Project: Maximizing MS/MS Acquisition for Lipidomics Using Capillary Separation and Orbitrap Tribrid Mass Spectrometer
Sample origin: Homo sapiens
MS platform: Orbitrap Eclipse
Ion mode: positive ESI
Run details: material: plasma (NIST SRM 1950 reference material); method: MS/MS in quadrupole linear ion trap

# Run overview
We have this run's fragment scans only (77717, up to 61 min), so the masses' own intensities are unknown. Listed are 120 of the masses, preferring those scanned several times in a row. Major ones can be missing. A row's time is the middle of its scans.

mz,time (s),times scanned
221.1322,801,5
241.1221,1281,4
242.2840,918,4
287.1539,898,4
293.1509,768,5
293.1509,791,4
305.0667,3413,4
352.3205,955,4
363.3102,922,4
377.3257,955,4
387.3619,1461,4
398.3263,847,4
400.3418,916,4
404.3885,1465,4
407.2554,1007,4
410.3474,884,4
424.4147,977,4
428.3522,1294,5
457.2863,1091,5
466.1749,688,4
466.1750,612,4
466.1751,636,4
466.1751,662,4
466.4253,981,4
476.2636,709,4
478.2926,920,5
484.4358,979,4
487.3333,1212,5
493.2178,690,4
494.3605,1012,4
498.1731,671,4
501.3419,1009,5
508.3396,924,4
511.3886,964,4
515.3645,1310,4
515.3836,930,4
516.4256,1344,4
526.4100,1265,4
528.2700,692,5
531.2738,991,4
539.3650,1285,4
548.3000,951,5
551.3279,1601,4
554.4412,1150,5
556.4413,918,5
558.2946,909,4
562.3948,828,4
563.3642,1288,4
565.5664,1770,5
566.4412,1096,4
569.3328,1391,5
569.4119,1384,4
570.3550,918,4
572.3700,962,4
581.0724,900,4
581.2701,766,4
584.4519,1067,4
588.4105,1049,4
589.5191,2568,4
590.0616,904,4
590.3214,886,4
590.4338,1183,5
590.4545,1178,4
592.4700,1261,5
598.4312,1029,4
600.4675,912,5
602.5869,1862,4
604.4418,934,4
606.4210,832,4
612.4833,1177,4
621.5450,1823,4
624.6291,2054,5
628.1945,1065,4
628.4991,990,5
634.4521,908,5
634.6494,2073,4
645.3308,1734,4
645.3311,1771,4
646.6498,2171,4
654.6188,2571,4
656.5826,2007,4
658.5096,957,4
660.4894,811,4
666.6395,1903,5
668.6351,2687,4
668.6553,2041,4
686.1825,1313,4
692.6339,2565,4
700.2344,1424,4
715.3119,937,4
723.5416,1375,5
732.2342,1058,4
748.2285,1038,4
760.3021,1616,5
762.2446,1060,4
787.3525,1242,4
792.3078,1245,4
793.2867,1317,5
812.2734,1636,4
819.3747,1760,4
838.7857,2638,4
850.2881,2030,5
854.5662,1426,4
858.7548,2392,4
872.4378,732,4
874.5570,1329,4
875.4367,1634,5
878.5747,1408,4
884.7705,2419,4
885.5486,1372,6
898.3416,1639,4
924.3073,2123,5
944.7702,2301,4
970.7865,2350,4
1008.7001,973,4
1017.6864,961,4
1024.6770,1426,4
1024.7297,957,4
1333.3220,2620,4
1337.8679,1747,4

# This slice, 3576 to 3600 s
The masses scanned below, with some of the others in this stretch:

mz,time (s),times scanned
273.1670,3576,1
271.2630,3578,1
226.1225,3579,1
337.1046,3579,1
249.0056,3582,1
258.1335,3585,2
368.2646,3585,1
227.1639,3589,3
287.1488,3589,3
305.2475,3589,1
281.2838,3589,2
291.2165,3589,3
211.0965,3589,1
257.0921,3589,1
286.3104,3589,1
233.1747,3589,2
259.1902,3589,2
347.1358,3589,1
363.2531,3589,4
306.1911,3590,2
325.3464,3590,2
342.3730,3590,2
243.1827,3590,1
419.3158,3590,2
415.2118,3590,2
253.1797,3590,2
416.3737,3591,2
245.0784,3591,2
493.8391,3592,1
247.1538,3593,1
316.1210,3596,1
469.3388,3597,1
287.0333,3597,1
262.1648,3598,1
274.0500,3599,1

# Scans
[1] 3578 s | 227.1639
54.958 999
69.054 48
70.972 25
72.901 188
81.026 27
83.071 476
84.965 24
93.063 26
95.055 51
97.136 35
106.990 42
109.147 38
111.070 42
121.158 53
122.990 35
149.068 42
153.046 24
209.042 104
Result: Ion formula C13H23O3+; adduct and structure open. A better scan would help confirm this. Some main peaks are unassigned, so the spectrum may be mixed.

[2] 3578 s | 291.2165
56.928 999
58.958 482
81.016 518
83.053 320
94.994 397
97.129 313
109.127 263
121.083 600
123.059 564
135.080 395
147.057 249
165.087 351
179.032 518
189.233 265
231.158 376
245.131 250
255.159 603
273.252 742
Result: No confident match or formula.

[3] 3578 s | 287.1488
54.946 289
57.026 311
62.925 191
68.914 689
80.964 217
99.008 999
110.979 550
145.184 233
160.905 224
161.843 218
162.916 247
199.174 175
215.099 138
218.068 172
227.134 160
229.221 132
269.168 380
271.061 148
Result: Ion formula probably C14H23O6+. Some main peaks are unassigned, so the spectrum may be mixed.

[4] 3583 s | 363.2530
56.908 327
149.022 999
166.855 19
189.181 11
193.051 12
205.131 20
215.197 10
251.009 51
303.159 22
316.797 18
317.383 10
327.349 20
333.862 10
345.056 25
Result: Tentatively Diheptyl phthalate, CCCCCCCOC(=O)c1ccccc1C(=O)OCCCCCCC or a related isomer (C22H34O4, [M+H]+). Estimated probability 0.61.
Peak formulas, by exact mass:
149.022 = C8H5O3+
Structure candidates for C22H34O4 [M+H]+, most likely first:
Diheptyl phthalate, CCCCCCCOC(=O)c1ccccc1C(=O)OCCCCCCC, p=11%
Diisoheptyl phthalate, CC(C)CCCCOC(=O)c1ccccc1C(=O)OCCCCC(C)C, p=4%
not listed, p=85%

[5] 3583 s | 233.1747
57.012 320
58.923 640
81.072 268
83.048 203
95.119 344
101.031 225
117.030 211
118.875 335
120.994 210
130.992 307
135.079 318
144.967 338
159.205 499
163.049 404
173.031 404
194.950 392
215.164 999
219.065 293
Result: Ion formula probably C12H25O4+. Some main peaks are unassigned, so the spectrum may be mixed.

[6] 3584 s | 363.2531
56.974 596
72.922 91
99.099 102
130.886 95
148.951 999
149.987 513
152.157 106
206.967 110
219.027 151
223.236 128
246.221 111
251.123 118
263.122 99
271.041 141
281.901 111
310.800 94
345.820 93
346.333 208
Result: Ion formula probably C22H35O4+. Some main peaks are unassigned, so the spectrum may be mixed.

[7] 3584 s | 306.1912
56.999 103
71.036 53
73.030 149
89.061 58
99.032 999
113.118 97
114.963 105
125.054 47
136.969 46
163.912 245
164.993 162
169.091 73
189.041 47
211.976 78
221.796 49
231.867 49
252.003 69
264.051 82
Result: Ion formula probably C14H28NO6+. A better scan would help confirm this. Estimated probability 0.83.

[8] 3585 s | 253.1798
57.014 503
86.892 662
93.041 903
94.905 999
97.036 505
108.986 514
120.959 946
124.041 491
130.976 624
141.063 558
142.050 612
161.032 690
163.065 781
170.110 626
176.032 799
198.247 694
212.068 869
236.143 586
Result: Unknown.

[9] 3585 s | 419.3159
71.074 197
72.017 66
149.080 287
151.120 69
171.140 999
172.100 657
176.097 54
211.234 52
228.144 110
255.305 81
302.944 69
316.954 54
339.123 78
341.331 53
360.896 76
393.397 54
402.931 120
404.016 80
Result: Ion formula probably C26H43O4+. Some main peaks are unassigned, so the spectrum may be mixed.

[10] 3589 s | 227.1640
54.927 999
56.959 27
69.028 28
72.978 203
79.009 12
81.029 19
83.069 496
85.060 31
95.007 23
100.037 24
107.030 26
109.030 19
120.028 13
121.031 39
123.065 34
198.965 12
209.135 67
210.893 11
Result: Ion formula C13H23O3+; adduct and structure open. A better scan would help confirm this. Some main peaks are unassigned, so the spectrum may be mixed.

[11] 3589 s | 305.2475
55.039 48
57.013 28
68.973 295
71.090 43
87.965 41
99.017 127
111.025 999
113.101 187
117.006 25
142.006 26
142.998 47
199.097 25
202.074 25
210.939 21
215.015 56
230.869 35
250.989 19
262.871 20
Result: Ion formula probably C20H33O2+. Some main peaks are unassigned, so the spectrum may be mixed.

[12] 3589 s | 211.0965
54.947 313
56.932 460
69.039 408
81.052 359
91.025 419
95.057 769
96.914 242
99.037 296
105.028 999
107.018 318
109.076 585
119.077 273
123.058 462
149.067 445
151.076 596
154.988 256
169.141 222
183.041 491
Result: Ion formula probably C11H15O4+. Some main peaks are unassigned, so the spectrum may be mixed.

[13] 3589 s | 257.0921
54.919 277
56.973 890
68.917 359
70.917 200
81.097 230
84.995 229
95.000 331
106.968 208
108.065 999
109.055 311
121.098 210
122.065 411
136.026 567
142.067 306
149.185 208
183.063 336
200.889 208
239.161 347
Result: Ion formula probably C14H13N2O3+.

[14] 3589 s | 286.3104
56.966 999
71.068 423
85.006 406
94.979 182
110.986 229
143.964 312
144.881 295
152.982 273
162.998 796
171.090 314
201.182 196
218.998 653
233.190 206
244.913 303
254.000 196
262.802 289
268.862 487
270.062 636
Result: Ion formula probably C18H40NO+. Some main peaks are unassigned, so the spectrum may be mixed.

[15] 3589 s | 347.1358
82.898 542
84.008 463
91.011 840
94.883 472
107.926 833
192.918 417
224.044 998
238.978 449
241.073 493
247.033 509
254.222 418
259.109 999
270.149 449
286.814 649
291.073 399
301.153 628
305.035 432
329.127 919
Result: Mass differences fit C4H8 to 291.073.

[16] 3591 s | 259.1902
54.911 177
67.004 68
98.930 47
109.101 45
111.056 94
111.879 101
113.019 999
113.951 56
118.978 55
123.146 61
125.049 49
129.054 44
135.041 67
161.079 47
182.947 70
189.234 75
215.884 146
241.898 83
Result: Ion formula probably C14H27O4+. Some main peaks are unassigned, so the spectrum may be mixed.

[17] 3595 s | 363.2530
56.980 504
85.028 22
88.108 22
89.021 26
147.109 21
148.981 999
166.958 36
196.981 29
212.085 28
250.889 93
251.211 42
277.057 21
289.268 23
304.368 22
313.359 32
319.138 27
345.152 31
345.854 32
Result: Ion formula probably C22H35O4+. Some main peaks are unassigned, so the spectrum may be mixed.

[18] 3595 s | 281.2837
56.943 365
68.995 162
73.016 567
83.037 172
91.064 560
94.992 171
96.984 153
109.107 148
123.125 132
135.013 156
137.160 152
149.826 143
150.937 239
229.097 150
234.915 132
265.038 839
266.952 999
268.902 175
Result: No confident match or formula.

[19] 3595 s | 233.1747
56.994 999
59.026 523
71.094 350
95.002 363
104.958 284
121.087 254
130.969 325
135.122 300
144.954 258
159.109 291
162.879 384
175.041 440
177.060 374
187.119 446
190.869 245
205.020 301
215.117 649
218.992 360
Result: Ion formula probably C12H25O4+. A better scan would help confirm this. Some main peaks are unassigned, so the spectrum may be mixed.

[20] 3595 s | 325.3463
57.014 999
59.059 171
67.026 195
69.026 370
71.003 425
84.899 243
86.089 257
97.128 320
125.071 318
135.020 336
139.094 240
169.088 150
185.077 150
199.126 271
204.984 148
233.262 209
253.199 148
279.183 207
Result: No annotation.

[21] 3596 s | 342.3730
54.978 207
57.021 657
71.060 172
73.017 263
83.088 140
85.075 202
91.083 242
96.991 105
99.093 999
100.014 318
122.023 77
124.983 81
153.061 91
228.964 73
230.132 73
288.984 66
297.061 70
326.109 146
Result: Not annotated.

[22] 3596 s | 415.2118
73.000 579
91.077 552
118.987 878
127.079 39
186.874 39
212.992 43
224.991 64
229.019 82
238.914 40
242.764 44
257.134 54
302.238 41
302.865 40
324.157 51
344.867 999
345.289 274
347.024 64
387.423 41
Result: Ion formula probably C24H31O6+. A better scan would help confirm this. Some main peaks are unassigned, so the spectrum may be mixed.

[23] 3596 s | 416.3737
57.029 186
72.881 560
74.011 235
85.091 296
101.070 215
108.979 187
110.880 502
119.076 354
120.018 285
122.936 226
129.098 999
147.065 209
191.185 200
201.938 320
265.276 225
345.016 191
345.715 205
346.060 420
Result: Ion formula probably C24H50NO4+. Some main peaks are unassigned, so the spectrum may be mixed.

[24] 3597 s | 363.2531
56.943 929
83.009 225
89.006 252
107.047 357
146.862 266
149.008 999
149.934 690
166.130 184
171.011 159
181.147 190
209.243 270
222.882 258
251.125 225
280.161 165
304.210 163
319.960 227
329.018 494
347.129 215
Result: Ion formula probably C22H35O4+. Some main peaks are unassigned, so the spectrum may be mixed.

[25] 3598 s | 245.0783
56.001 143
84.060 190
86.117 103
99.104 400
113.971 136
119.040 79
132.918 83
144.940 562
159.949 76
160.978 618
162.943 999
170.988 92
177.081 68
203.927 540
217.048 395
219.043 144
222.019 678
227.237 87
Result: Ion formula probably C12H14NaO4+. Some main peaks are unassigned, so the spectrum may be mixed.

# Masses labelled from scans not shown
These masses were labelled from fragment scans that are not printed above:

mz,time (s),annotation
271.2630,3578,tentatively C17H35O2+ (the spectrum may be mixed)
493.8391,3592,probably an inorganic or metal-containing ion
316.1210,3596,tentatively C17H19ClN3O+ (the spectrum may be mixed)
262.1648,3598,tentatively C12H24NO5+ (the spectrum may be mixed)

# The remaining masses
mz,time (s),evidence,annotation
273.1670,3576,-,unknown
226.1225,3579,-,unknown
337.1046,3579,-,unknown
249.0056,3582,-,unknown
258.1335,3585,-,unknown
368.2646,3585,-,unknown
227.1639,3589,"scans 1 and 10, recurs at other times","probably C13H23O3+ (the spectrum may be mixed) (perhaps background, or a peak's tail)"
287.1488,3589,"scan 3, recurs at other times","tentatively C14H23O6+ (the spectrum may be mixed) (perhaps background, or a peak's tail)"
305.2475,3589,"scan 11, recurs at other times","tentatively C20H33O2+ (the spectrum may be mixed) (perhaps background, or a peak's tail)"
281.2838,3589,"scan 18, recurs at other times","unknown (perhaps background, or a peak's tail)"
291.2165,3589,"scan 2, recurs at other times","unknown (perhaps background, or a peak's tail)"
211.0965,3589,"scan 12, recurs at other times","tentatively C11H15O4+ (the spectrum may be mixed) (perhaps background, or a peak's tail)"
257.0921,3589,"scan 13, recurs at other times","tentatively C14H13N2O3+ (perhaps background, or a peak's tail)"
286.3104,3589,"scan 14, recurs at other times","tentatively C18H40NO+ (the spectrum may be mixed) (perhaps background, or a peak's tail)"
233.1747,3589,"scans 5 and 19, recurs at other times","tentatively C12H25O4+ (the spectrum may be mixed) (perhaps background, or a peak's tail)"
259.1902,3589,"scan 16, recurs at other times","tentatively C14H27O4+ (the spectrum may be mixed) (perhaps background, or a peak's tail)"
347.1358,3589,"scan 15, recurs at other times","unknown (perhaps background, or a peak's tail)"
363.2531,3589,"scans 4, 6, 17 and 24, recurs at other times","tentatively Diheptyl phthalate or an isomer, C22H34O4 [M+H]+, usually a lab contaminant (perhaps background, or a peak's tail)"
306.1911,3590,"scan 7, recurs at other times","tentatively C14H28NO6+ (perhaps background, or a peak's tail)"
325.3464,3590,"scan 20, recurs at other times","unknown (perhaps background, or a peak's tail)"
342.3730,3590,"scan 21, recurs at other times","unknown (perhaps background, or a peak's tail)"
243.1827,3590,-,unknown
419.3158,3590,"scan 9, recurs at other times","tentatively C26H43O4+ (the spectrum may be mixed) (perhaps background, or a peak's tail)"
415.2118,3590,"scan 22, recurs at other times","tentatively C24H31O6+ (the spectrum may be mixed) (perhaps background, or a peak's tail)"
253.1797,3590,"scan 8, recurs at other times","unknown (perhaps background, or a peak's tail)"
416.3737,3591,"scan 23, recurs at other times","tentatively C24H50NO4+ (the spectrum may be mixed) (perhaps background, or a peak's tail)"
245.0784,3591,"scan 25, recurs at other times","tentatively C12H14NaO4+ (the spectrum may be mixed) (perhaps background, or a peak's tail)"
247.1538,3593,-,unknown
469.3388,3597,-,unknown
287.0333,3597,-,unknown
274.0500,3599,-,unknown